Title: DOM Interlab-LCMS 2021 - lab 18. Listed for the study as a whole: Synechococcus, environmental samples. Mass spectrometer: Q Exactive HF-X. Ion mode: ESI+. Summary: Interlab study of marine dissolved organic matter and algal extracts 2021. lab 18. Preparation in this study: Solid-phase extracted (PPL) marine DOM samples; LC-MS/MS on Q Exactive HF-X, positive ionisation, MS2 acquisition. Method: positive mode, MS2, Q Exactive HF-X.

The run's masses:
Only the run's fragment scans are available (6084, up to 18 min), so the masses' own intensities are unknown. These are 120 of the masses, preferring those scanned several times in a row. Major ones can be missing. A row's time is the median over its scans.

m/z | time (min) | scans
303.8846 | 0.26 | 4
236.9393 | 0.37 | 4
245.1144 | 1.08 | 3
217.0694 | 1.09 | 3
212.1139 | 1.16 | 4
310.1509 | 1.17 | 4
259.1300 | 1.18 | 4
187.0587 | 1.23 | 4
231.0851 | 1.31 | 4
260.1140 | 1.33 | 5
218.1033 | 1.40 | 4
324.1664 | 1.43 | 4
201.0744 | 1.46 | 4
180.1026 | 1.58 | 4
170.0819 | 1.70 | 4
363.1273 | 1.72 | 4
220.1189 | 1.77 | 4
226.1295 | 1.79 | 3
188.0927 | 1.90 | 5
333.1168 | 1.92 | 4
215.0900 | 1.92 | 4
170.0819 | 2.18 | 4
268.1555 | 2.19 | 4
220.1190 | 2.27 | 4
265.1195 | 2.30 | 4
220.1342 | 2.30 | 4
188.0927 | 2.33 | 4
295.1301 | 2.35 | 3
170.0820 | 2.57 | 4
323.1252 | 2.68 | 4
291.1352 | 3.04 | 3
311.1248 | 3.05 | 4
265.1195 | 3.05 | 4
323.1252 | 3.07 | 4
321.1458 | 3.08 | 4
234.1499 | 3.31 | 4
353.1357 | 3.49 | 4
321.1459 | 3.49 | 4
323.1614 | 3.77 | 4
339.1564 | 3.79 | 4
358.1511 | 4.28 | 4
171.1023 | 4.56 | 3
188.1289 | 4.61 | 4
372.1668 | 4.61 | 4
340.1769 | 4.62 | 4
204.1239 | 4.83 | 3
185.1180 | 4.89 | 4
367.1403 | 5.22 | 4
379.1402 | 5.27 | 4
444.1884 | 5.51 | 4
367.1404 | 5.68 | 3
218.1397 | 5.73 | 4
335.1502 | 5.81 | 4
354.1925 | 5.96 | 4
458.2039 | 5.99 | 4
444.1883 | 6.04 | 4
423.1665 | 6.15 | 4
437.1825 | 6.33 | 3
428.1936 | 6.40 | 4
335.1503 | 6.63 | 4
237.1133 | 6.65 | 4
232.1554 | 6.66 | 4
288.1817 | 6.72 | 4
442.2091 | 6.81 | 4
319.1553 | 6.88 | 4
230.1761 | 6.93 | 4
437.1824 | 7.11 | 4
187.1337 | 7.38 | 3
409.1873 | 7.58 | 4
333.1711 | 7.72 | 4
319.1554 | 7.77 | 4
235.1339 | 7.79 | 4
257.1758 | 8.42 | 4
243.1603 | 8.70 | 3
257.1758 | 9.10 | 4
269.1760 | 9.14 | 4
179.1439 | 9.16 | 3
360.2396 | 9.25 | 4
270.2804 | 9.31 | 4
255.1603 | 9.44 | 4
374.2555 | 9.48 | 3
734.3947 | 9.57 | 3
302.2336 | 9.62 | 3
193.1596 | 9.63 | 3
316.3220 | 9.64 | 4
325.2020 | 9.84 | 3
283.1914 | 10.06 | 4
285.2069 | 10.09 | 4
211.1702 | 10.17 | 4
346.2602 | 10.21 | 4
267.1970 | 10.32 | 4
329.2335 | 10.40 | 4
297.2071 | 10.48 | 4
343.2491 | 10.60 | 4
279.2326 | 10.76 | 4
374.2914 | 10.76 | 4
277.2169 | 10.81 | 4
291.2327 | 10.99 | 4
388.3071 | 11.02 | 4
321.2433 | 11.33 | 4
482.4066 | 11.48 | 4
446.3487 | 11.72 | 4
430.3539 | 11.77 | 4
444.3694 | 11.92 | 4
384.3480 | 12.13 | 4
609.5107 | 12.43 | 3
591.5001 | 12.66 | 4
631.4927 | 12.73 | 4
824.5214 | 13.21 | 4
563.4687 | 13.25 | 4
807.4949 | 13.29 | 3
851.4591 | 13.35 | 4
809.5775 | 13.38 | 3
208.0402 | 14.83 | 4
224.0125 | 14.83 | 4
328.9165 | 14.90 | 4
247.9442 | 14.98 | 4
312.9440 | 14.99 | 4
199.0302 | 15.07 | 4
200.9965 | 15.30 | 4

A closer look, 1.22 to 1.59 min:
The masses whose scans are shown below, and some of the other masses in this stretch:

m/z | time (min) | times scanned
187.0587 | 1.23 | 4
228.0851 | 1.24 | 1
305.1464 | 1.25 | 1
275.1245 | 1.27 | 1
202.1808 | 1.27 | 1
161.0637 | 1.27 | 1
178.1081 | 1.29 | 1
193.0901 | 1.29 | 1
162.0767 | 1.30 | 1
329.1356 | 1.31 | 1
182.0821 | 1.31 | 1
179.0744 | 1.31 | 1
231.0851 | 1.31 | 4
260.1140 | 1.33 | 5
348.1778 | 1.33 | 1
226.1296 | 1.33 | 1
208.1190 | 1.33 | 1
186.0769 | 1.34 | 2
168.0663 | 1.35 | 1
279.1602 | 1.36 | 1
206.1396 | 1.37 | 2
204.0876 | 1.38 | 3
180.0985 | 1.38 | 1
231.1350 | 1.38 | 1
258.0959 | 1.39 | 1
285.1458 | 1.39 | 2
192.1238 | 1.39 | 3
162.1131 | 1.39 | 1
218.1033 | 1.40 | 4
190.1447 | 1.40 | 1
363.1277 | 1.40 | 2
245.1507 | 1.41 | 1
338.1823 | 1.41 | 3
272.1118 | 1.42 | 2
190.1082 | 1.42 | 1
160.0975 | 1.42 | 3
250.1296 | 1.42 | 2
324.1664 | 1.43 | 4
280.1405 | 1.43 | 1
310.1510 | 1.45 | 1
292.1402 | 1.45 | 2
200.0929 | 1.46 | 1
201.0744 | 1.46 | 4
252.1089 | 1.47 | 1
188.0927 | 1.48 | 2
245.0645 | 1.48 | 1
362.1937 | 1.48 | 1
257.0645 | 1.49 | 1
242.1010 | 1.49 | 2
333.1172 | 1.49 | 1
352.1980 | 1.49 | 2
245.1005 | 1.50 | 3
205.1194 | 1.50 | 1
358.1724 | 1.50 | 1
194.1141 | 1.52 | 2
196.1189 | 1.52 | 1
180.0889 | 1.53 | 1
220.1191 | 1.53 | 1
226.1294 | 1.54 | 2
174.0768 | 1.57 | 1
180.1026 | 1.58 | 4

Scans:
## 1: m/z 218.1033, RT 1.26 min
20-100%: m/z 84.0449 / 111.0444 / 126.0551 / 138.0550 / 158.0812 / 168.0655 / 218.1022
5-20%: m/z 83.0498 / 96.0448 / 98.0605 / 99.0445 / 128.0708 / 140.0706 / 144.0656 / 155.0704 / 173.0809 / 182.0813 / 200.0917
The ion is C9H16NO5+. May be an in-source fragment.
Fragment ions: 83.0498: C5H7O+; 84.0449: C4H6NO+; 96.0448: C5H6NO+; 98.0605: C5H8NO+; 99.0445: C5H7O2+; 111.0444: C6H7O2+; 126.0551: C6H8NO2+ loss of C3H8O3; 128.0708: C6H10NO2+ loss of C3H6O3; 138.0550: C7H8NO2+; 140.0706: C7H10NO2+ loss of C2H6O3; 144.0656: C6H10NO3+ loss of C3H6O2; 155.0704: C8H11O3+ loss of CH5NO2; 158.0812: C7H12NO3+ loss of C2H4O2; 168.0655: C8H10NO3+; 173.0809: C8H13O4+ loss of CH3NO; 182.0813: C9H12NO3+ loss of 2 H2O; 200.0917: C9H14NO4+ loss of H2O; 218.1022: precursor

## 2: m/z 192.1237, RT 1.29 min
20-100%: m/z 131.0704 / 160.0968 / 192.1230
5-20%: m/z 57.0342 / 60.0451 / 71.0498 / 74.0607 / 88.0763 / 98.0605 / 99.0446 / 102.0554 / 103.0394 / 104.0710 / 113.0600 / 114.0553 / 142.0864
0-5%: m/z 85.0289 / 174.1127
The ion is C8H18NO4+.
Fragment ions: 57.0342: C3H5O+; 60.0451: C2H6NO+; 71.0498: C4H7O+; 74.0607: C3H8NO+; 85.0289: C4H5O2+; 88.0763: C4H10NO+; 98.0605: C5H8NO+; 99.0446: C5H7O2+; 102.0554: C4H8NO2+ loss of C4H10O2; 103.0394: C4H7O3+ loss of C4H11NO; 104.0710: C4H10NO2+ loss of C4H8O2; 113.0600: C6H9O2+; 114.0553: C5H8NO2+; 131.0704: C6H11O3+ loss of C2H7NO; 142.0864: C7H12NO2+; 160.0968: C7H14NO3+ loss of CH4O; 174.1127: C8H16NO3+ loss of H2O; 192.1230: precursor

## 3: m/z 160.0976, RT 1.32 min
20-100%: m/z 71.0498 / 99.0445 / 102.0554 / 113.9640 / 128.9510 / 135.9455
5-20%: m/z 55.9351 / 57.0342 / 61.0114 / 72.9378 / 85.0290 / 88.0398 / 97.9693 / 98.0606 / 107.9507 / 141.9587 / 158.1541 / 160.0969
Tentative composition C7H14NO3+.
Fragment ions: 57.0342: C3H5O+; 71.0498: C4H7O+ loss of C3H7NO2; 85.0290: C4H5O2+ loss of C3H9NO; 88.0398: C3H6NO2+ loss of C4H8O; 98.0606: C5H8NO+ loss of C2H6O2; 99.0445: C5H7O2+ loss of C2H7NO; 102.0554: C4H8NO2+ loss of C3H6O; 160.0969: precursor

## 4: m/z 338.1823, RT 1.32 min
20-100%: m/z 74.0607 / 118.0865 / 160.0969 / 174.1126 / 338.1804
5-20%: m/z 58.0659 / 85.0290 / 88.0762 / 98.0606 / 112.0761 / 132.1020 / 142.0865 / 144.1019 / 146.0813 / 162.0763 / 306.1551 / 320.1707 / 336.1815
The ion is C14H28NO8+. Likely class: Organooxygen compounds.
Fragment ions: 58.0659: C3H8N+; 74.0607: C3H8NO+; 85.0290: C4H5O2+; 88.0762: C4H10NO+; 98.0606: C5H8NO+; 112.0761: C6H10NO+; 118.0865: C5H12NO2+; 132.1020: C6H14NO2+; 142.0865: C7H12NO2+; 144.1019: C7H14NO2+; 146.0813: C6H12NO3+; 160.0969: C7H14NO3+; 162.0763: C6H12NO4+; 174.1126: C8H16NO3+; 306.1551: C13H24NO7+ loss of CH4O; 320.1707: C14H26NO7+ loss of H2O; 338.1804: precursor

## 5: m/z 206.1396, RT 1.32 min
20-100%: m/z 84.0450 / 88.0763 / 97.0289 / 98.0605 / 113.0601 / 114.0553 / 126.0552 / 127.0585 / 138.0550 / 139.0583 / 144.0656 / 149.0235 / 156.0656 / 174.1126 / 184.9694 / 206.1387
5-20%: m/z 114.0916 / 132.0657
Likely formula C9H19NO4 ([M+H]+, ion C9H20NO4+).
Fragment ions: 84.0450: C4H6NO+; 88.0763: C4H10NO+; 97.0289: C5H5O2+; 98.0605: C5H8NO+; 113.0601: C6H9O2+; 114.0916: C6H12NO+ loss of C3H8O3; 126.0552: C6H8NO2+; 132.0657: C5H10NO3+ loss of C4H10O; 144.0656: C6H10NO3+; 174.1126: C8H16NO3+ loss of CH4O; 206.1387: precursor

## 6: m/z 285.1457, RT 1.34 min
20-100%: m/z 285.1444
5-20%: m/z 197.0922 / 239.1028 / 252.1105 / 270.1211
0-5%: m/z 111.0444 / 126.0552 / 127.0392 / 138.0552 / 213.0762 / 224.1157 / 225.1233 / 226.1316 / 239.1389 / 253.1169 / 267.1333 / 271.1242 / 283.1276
The ion is C13H21N2O5+. Likely class: Carboxylic acids and derivatives.
Fragment ions: 111.0444: C6H7O2+; 126.0552: C6H8NO2+; 127.0392: C6H7O3+; 138.0552: C7H8NO2+; 197.0922: C9H13N2O3+ loss of C4H8O2; 213.0762: C10H13O5+ loss of C3H8N2; 224.1157: C11H16N2O3+•; 225.1233: C11H17N2O3+ loss of C2H4O2; 226.1316: C11H18N2O3+•; 239.1028: C11H15N2O4+ loss of C2H6O; 239.1389: C12H19N2O3+ loss of CH2O2; 252.1105: C12H16N2O4+•; 270.1211: C12H18N2O5+•; 285.1444: precursor

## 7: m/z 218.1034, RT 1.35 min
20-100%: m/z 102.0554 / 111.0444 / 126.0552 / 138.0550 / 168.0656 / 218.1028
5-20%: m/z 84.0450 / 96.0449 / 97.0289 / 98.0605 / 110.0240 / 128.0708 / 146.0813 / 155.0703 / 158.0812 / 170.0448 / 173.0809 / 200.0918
The ion is C9H16NO5+. May be an in-source fragment.
Fragment ions: 84.0450: C4H6NO+; 96.0449: C5H6NO+; 97.0289: C5H5O2+; 98.0605: C5H8NO+; 102.0554: C4H8NO2+; 110.0240: C5H4NO2+; 111.0444: C6H7O2+; 126.0552: C6H8NO2+ loss of C3H8O3; 128.0708: C6H10NO2+ loss of C3H6O3; 138.0550: C7H8NO2+; 146.0813: C6H12NO3+ loss of C3H4O2; 155.0703: C8H11O3+ loss of CH5NO2; 158.0812: C7H12NO3+ loss of C2H4O2; 168.0656: C8H10NO3+; 170.0448: C7H8NO4+; 173.0809: C8H13O4+ loss of CH3NO; 200.0918: C9H14NO4+ loss of H2O; 218.1028: precursor

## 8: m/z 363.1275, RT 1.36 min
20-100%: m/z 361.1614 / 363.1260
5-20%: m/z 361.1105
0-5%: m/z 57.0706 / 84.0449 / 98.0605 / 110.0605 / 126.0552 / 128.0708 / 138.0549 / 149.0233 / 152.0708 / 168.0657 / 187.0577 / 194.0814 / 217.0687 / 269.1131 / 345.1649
Mass differences fit C6H10O4 to 217.0687. By mass alone: 110.0605 C6H8NO+, 98.0605 C5H8NO+, 84.0449 C4H6NO+, 57.0706 C4H9+.

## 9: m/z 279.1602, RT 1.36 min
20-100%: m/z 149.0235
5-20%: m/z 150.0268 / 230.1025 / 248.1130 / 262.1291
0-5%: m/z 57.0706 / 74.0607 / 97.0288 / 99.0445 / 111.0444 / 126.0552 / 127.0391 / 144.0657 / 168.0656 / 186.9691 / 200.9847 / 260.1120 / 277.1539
Likely formula C16H22O4 ([M+H]+, ion C16H23O4+). Likely class: Benzene and substituted derivatives.
Candidates for C16H22O4 [M+H]+, with the chance of each: Dibutyl phthalate, CCCCOC(=O)c1ccccc1C(=O)OCCCC, p=24%; Diisobutyl phthalate, CC(C)COC(=O)c1ccccc1C(=O)OCC(C)C, p=4%; Octyl hydrogen phthalate, CCCCCCCCOC(=O)c1ccccc1C(=O)O, p=4%; none of these, p=68%
Fragment ions: 149.0235: C8H5O3+

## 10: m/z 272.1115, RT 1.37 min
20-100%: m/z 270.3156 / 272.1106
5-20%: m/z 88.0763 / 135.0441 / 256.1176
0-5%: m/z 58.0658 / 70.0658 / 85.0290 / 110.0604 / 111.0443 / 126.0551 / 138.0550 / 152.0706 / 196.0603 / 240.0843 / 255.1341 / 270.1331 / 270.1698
The ion is C10H19NNaO6+. This ion alone may not settle the call.

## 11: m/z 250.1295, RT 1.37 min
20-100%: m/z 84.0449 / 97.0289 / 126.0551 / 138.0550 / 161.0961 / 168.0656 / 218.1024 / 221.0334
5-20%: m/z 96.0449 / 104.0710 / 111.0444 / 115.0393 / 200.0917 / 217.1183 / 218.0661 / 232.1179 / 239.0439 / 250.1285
Likely formula C10H19NO6 ([M+H]+, ion C10H20NO6+).
Fragment ions: 84.0449: C4H6NO+; 96.0449: C5H6NO+; 97.0289: C5H5O2+; 104.0710: C4H10NO2+; 111.0444: C6H7O2+; 115.0393: C5H7O3+; 126.0551: C6H8NO2+; 138.0550: C7H8NO2+; 168.0656: C8H10NO3+; 200.0917: C9H14NO4+; 218.1024: C9H16NO5+ loss of CH4O; 232.1179: C10H18NO5+ loss of H2O; 250.1285: precursor

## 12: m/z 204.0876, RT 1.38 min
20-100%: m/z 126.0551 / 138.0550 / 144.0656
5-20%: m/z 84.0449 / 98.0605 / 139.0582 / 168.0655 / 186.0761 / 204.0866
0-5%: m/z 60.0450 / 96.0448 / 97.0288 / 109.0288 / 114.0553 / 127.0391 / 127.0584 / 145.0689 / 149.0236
The ion is C8H14NO5+. Likely class: Organooxygen compounds. May be an in-source fragment.
Fragment ions: 84.0449: C4H6NO+; 96.0448: C5H6NO+; 98.0605: C5H8NO+; 126.0551: C6H8NO2+ loss of C2H6O3; 138.0550: C7H8NO2+; 144.0656: C6H10NO3+ loss of C2H4O2; 168.0655: C8H10NO3+ loss of 2 H2O; 186.0761: C8H12NO4+ loss of H2O; 204.0866: precursor

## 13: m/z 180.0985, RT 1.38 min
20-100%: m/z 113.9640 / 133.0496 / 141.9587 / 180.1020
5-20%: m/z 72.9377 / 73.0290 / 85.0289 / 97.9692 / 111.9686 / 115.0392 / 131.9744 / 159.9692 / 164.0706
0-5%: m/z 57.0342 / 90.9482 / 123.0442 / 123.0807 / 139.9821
By mass alone: 85.0289 C4H5O2+, 73.0290 C3H5O2+.

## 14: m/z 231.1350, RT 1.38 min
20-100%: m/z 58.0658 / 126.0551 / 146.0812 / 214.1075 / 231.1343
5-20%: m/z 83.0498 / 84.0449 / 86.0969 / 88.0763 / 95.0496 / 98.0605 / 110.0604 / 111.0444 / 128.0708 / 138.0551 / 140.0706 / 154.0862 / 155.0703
The ion is C10H19N2O4+.
Fragment ions: 58.0658: C3H8N+; 83.0498: C5H7O+; 84.0449: C4H6NO+; 86.0969: C5H12N+; 88.0763: C4H10NO+; 95.0496: C6H7O+; 98.0605: C5H8NO+; 110.0604: C6H8NO+; 111.0444: C6H7O2+; 126.0551: C6H8NO2+; 128.0708: C6H10NO2+; 138.0551: C7H8NO2+; 140.0706: C7H10NO2+ loss of C3H9NO2; 146.0812: C6H12NO3+ loss of C4H7NO; 154.0862: C8H12NO2+ loss of C2H7NO2; 155.0703: C8H11O3+ loss of C2H8N2O; 214.1075: C10H16NO4+ loss of NH3; 231.1343: precursor

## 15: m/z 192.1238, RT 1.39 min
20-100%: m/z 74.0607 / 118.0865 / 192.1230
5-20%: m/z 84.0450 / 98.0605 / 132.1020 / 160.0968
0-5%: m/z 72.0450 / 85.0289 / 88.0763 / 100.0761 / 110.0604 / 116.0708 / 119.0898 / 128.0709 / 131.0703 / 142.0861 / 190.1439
The ion is C8H18NO4+.
Fragment ions: 74.0607: C3H8NO+; 84.0450: C4H6NO+; 98.0605: C5H8NO+; 116.0708: C5H10NO2+ loss of C3H8O2; 118.0865: C5H12NO2+ loss of C3H6O2; 131.0703: C6H11O3+ loss of C2H7NO; 132.1020: C6H14NO2+ loss of C2H4O2; 160.0968: C7H14NO3+ loss of CH4O; 192.1230: precursor

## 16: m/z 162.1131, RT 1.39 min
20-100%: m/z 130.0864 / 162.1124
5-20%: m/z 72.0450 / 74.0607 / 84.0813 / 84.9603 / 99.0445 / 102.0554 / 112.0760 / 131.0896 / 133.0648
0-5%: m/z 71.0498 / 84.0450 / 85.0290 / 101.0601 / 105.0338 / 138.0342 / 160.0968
The ion is C7H16NO3+.
Fragment ions: 71.0498: C4H7O+ loss of C3H9NO2; 72.0450: C3H6NO+ loss of C4H10O2; 74.0607: C3H8NO+ loss of C4H8O2; 84.0450: C4H6NO+; 84.0813: C5H10N+ loss of C2H6O3; 85.0290: C4H5O2+; 99.0445: C5H7O2+; 101.0601: C5H9O2+ loss of C2H7NO; 102.0554: C4H8NO2+ loss of C3H8O; 112.0760: C6H10NO+; 130.0864: C6H12NO2+ loss of CH4O; 162.1124: precursor

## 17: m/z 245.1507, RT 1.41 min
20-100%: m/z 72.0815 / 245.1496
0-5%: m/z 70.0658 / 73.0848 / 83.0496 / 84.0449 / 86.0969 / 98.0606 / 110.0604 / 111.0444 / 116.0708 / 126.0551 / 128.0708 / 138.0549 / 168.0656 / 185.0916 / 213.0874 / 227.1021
The ion is C11H21N2O4+.
Fragment ions: 72.0815: C4H10N+; 126.0551: C6H8NO2+; 245.1496: precursor

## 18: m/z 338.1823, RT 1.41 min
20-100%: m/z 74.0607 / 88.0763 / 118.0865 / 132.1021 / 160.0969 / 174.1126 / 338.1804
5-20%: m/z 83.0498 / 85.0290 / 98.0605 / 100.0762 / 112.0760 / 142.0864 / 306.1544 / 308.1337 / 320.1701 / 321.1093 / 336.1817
The ion is C14H28NO8+.
Fragment ions: 74.0607: C3H8NO+; 83.0498: C5H7O+; 85.0290: C4H5O2+; 88.0763: C4H10NO+; 98.0605: C5H8NO+; 100.0762: C5H10NO+; 112.0760: C6H10NO+; 118.0865: C5H12NO2+; 132.1021: C6H14NO2+; 142.0864: C7H12NO2+; 160.0969: C7H14NO3+; 174.1126: C8H16NO3+; 306.1544: C13H24NO7+ loss of CH4O; 308.1337: C12H22NO8+ loss of C2H6; 320.1701: C14H26NO7+ loss of H2O; 338.1804: precursor

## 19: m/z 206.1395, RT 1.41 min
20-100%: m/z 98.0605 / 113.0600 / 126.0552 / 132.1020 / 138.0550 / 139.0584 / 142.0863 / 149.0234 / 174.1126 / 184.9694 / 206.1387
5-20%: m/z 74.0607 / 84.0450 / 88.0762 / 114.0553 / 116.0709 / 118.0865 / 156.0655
Likely formula C9H19NO4 ([M+H]+, ion C9H20NO4+).
Fragment ions: 74.0607: C3H8NO+; 84.0450: C4H6NO+; 88.0762: C4H10NO+; 98.0605: C5H8NO+; 113.0600: C6H9O2+; 116.0709: C5H10NO2+ loss of C4H10O2; 118.0865: C5H12NO2+ loss of C4H8O2; 126.0552: C6H8NO2+; 132.1020: C6H14NO2+ loss of C3H6O2; 142.0863: C7H12NO2+; 174.1126: C8H16NO3+ loss of CH4O; 206.1387: precursor

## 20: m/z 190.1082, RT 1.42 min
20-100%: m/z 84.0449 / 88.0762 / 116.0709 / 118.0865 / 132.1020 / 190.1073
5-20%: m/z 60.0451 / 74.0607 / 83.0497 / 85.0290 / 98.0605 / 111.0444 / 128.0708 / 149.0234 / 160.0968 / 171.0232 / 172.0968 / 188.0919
The ion is C8H16NO4+.
Fragment ions: 60.0451: C2H6NO+; 74.0607: C3H8NO+; 83.0497: C5H7O+; 84.0449: C4H6NO+; 85.0290: C4H5O2+; 88.0762: C4H10NO+; 98.0605: C5H8NO+ loss of C3H8O3; 111.0444: C6H7O2+; 116.0709: C5H10NO2+ loss of C3H6O2; 118.0865: C5H12NO2+ loss of C3H4O2; 128.0708: C6H10NO2+ loss of C2H6O2; 132.1020: C6H14NO2+ loss of C2H2O2; 160.0968: C7H14NO3+ loss of CH2O; 172.0968: C8H14NO3+ loss of H2O; 190.1073: precursor

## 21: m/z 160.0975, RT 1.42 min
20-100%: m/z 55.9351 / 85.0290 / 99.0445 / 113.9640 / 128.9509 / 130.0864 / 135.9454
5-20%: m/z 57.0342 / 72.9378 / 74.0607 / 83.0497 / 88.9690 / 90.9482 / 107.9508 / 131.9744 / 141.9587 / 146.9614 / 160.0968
Tentative composition C7H14NO3+. This scan alone may not settle the call. Much of the strong signal is not assigned to this ion.

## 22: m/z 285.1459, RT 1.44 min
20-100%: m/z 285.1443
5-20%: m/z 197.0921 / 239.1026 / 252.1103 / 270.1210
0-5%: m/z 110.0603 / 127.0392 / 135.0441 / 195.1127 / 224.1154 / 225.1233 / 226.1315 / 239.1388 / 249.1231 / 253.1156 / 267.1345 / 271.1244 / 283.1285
[M+H]+ of C13H20N2O5, probably Palythene, CC=CNC1=C(OC)C(=NCC(=O)O)CC(O)(CO)C1. Likely class: Carboxylic acids and derivatives.
Candidates for C13H20N2O5 [M+H]+, with the chance of each: Palythene, CC=CNC1=C(OC)C(=NCC(=O)O)CC(O)(CO)C1, p=74%; none of these, p=26%
Fragment ions: 110.0603: C6H8NO+; 127.0392: C6H7O3+; 135.0441: C8H7O2+; 195.1127: C10H15N2O2+ loss of C3H6O3; 197.0921: C9H13N2O3+ loss of C4H8O2; 224.1154: C11H16N2O3+•; 225.1233: C11H17N2O3+ loss of C2H4O2; 226.1315: C11H18N2O3+•; 239.1026: C11H15N2O4+ loss of C2H6O; 239.1388: C12H19N2O3+ loss of CH2O2; 249.1231: C13H17N2O3+ loss of 2 H2O; 252.1103: C12H16N2O4+•; 267.1345: C13H19N2O4+ loss of H2O; 270.1210: C12H18N2O5+•; 285.1443: precursor

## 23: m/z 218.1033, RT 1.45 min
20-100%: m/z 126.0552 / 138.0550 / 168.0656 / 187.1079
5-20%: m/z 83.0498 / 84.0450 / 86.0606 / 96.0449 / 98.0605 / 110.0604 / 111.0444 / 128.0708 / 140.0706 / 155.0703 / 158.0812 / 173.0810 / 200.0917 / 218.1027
The ion is C9H16NO5+. May be an in-source fragment.
Fragment ions: 83.0498: C5H7O+; 84.0450: C4H6NO+; 86.0606: C4H8NO+; 96.0449: C5H6NO+; 98.0605: C5H8NO+; 110.0604: C6H8NO+; 111.0444: C6H7O2+; 126.0552: C6H8NO2+ loss of C3H8O3; 128.0708: C6H10NO2+ loss of C3H6O3; 138.0550: C7H8NO2+; 140.0706: C7H10NO2+ loss of C2H6O3; 155.0703: C8H11O3+ loss of CH5NO2; 158.0812: C7H12NO3+ loss of C2H4O2; 168.0656: C8H10NO3+; 173.0810: C8H13O4+ loss of CH3NO; 200.0917: C9H14NO4+ loss of H2O; 218.1027: precursor

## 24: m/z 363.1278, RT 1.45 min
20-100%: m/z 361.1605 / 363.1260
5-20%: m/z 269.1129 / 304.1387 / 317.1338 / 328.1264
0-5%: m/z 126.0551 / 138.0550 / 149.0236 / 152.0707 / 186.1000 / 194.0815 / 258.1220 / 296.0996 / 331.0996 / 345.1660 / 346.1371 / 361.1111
The ion is C13H24NaO10+. This ion alone may not settle the call.

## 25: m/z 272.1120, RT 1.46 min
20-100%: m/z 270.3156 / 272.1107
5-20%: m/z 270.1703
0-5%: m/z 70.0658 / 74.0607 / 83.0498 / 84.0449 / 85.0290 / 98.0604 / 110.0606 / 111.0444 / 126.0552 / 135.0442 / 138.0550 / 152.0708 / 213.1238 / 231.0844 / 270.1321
Comes out with scan 11, and together they fit one molecule, C10H19NO6, as [M+H]+ there and [M+Na]+ here. The ion is then C10H19NNaO6+.

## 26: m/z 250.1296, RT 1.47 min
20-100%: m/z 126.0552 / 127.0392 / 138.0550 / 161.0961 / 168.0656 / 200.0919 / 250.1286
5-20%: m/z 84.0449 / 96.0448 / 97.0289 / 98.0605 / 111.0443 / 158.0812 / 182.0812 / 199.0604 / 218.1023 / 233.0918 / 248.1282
Likely formula C10H19NO6 ([M+H]+, ion C10H20NO6+). Likely class: Organooxygen compounds.
Fragment ions: 84.0449: C4H6NO+; 96.0448: C5H6NO+; 97.0289: C5H5O2+; 98.0605: C5H8NO+; 111.0443: C6H7O2+; 126.0552: C6H8NO2+; 127.0392: C6H7O3+; 138.0550: C7H8NO2+; 158.0812: C7H12NO3+ loss of C3H8O3; 168.0656: C8H10NO3+; 182.0812: C9H12NO3+; 200.0919: C9H14NO4+; 218.1023: C9H16NO5+ loss of CH4O; 250.1286: precursor

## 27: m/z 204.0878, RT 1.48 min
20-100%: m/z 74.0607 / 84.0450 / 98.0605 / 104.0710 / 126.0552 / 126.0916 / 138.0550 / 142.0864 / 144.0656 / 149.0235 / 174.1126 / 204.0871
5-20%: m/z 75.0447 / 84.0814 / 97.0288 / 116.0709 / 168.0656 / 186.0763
The ion is C8H14NO5+.
Fragment ions: 74.0607: C3H8NO+; 75.0447: C3H7O2+; 84.0450: C4H6NO+; 84.0814: C5H10N+; 97.0288: C5H5O2+; 98.0605: C5H8NO+; 104.0710: C4H10NO2+; 116.0709: C5H10NO2+ loss of C3H4O3; 126.0552: C6H8NO2+ loss of C2H6O3; 126.0916: C7H12NO+ loss of CH2O4; 138.0550: C7H8NO2+; 142.0864: C7H12NO2+ loss of CH2O3; 144.0656: C6H10NO3+ loss of C2H4O2; 168.0656: C8H10NO3+ loss of 2 H2O; 186.0763: C8H12NO4+ loss of H2O; 204.0871: precursor

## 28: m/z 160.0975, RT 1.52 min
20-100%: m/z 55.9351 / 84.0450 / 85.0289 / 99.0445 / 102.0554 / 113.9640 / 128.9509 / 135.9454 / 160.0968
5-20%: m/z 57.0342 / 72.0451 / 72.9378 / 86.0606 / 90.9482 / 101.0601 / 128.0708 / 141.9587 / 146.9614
Tentative composition C7H14NO3+. This scan alone may not settle the call. Much of the strong signal is not assigned to this ion.

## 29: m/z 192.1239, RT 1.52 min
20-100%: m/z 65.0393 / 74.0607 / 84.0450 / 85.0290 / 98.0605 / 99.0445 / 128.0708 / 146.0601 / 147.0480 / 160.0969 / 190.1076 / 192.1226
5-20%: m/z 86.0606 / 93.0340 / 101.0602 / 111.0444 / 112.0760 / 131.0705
Likely formula C8H17NO4 ([M+H]+, ion C8H18NO4+). Likely class: Organooxygen compounds.
Fragment ions: 65.0393: C5H5+; 74.0607: C3H8NO+; 84.0450: C4H6NO+; 85.0290: C4H5O2+; 86.0606: C4H8NO+; 93.0340: C6H5O+; 98.0605: C5H8NO+; 99.0445: C5H7O2+; 101.0602: C5H9O2+ loss of C3H9NO2; 111.0444: C6H7O2+; 112.0760: C6H10NO+; 128.0708: C6H10NO2+; 131.0705: C6H11O3+ loss of C2H7NO; 160.0969: C7H14NO3+ loss of CH4O; 192.1226: precursor

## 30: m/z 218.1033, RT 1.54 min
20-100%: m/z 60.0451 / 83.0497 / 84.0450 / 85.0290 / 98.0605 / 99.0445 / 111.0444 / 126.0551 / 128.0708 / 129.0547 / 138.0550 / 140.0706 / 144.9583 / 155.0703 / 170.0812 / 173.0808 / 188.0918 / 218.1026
The ion is C9H16NO5+. May be an in-source fragment.
Fragment ions: 60.0451: C2H6NO+; 83.0497: C5H7O+; 84.0450: C4H6NO+; 85.0290: C4H5O2+; 98.0605: C5H8NO+; 99.0445: C5H7O2+; 111.0444: C6H7O2+; 126.0551: C6H8NO2+ loss of C3H8O3; 128.0708: C6H10NO2+ loss of C3H6O3; 129.0547: C6H9O3+ loss of C3H7NO2; 138.0550: C7H8NO2+; 140.0706: C7H10NO2+ loss of C2H6O3; 155.0703: C8H11O3+ loss of CH5NO2; 170.0812: C8H12NO3+ loss of CH4O2; 173.0808: C8H13O4+ loss of CH3NO; 188.0918: C8H14NO4+ loss of CH2O; 218.1026: precursor

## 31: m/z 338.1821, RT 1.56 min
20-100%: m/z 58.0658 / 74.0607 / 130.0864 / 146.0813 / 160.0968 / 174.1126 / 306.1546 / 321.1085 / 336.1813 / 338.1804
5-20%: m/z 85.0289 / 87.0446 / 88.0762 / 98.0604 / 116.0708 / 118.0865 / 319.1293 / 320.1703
The ion is C14H28NO8+.
Fragment ions: 58.0658: C3H8N+; 74.0607: C3H8NO+; 85.0289: C4H5O2+; 87.0446: C4H7O2+; 88.0762: C4H10NO+; 98.0604: C5H8NO+; 116.0708: C5H10NO2+; 118.0865: C5H12NO2+; 130.0864: C6H12NO2+; 146.0813: C6H12NO3+; 160.0968: C7H14NO3+; 174.1126: C8H16NO3+; 306.1546: C13H24NO7+ loss of CH4O; 320.1703: C14H26NO7+ loss of H2O; 338.1804: precursor

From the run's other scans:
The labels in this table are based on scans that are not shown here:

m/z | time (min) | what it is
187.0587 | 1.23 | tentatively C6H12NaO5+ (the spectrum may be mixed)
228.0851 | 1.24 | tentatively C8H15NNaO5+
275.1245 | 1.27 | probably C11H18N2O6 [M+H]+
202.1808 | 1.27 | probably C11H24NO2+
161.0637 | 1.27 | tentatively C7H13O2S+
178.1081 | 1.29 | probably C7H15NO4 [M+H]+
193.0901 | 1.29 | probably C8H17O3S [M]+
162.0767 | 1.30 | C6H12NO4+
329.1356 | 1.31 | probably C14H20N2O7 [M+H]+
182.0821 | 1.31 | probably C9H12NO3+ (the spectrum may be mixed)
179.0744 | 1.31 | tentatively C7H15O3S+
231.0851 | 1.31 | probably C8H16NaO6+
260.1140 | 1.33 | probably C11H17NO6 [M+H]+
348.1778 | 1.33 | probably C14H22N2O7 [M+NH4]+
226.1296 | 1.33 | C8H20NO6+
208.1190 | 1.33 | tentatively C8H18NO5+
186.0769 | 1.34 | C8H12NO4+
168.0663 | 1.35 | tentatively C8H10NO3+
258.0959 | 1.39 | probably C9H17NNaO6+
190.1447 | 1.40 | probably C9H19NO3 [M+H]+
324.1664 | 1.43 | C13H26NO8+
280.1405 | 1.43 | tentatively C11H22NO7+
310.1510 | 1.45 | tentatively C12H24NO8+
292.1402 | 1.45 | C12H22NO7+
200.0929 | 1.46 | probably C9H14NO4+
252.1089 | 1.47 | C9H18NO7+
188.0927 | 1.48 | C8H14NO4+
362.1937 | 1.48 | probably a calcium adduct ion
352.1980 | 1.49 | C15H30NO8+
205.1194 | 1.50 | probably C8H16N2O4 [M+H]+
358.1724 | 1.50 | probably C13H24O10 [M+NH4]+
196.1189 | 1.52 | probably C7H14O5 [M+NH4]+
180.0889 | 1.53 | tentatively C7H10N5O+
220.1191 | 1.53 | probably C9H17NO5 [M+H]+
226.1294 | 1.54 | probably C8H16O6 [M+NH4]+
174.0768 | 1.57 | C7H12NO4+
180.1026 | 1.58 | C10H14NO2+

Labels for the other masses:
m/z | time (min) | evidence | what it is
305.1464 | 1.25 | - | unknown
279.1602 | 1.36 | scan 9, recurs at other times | probably C16H22O4 [M+H]+ (perhaps background, or a peak's tail)
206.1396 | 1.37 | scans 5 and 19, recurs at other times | probably C9H19NO4 [M+H]+ (perhaps background, or a peak's tail)
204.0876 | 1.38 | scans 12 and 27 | C8H14NO5+
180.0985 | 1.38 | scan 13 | unknown
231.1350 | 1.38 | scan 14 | C10H19N2O4+
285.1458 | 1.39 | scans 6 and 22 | likely Palythene, C13H20N2O5 [M+H]+
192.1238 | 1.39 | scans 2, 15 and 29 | probably C8H17NO4 [M+H]+
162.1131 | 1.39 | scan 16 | C7H16NO3+
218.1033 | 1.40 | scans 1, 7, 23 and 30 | C9H16NO5+
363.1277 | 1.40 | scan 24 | probably C13H24NaO10+
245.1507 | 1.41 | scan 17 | C11H21N2O4+
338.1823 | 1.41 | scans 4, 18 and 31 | C14H28NO8+
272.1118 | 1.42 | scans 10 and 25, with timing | probably [M+Na]+ of the molecule that gives 250.1296 (C10H19NO6)
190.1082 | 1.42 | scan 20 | C8H16NO4+
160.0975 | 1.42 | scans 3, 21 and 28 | tentatively C7H14NO3+
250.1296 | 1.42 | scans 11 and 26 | probably C10H19NO6 [M+H]+
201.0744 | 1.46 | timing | probably [M+Na]+ of the molecule that gives 196.1189 (C7H14O5)
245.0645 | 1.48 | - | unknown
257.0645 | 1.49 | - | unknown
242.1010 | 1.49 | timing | probably [M+Na]+ of the molecule that gives 220.1191 (C9H17NO5)
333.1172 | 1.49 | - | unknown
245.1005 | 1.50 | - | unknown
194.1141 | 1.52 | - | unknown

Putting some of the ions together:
- At 1.42 min, 2 masses probably come from one molecule, C10H19NO6: 250.1296 [M+H]+ and 272.1118 [M+Na]+.
- At 1.52 min, 2 masses probably come from one molecule, C7H14O5: 196.1189 [M+NH4]+ and 201.0744 [M+Na]+.
- At 1.53 min, 2 masses probably come from one molecule, C9H17NO5: 220.1191 [M+H]+ and 242.1010 [M+Na]+.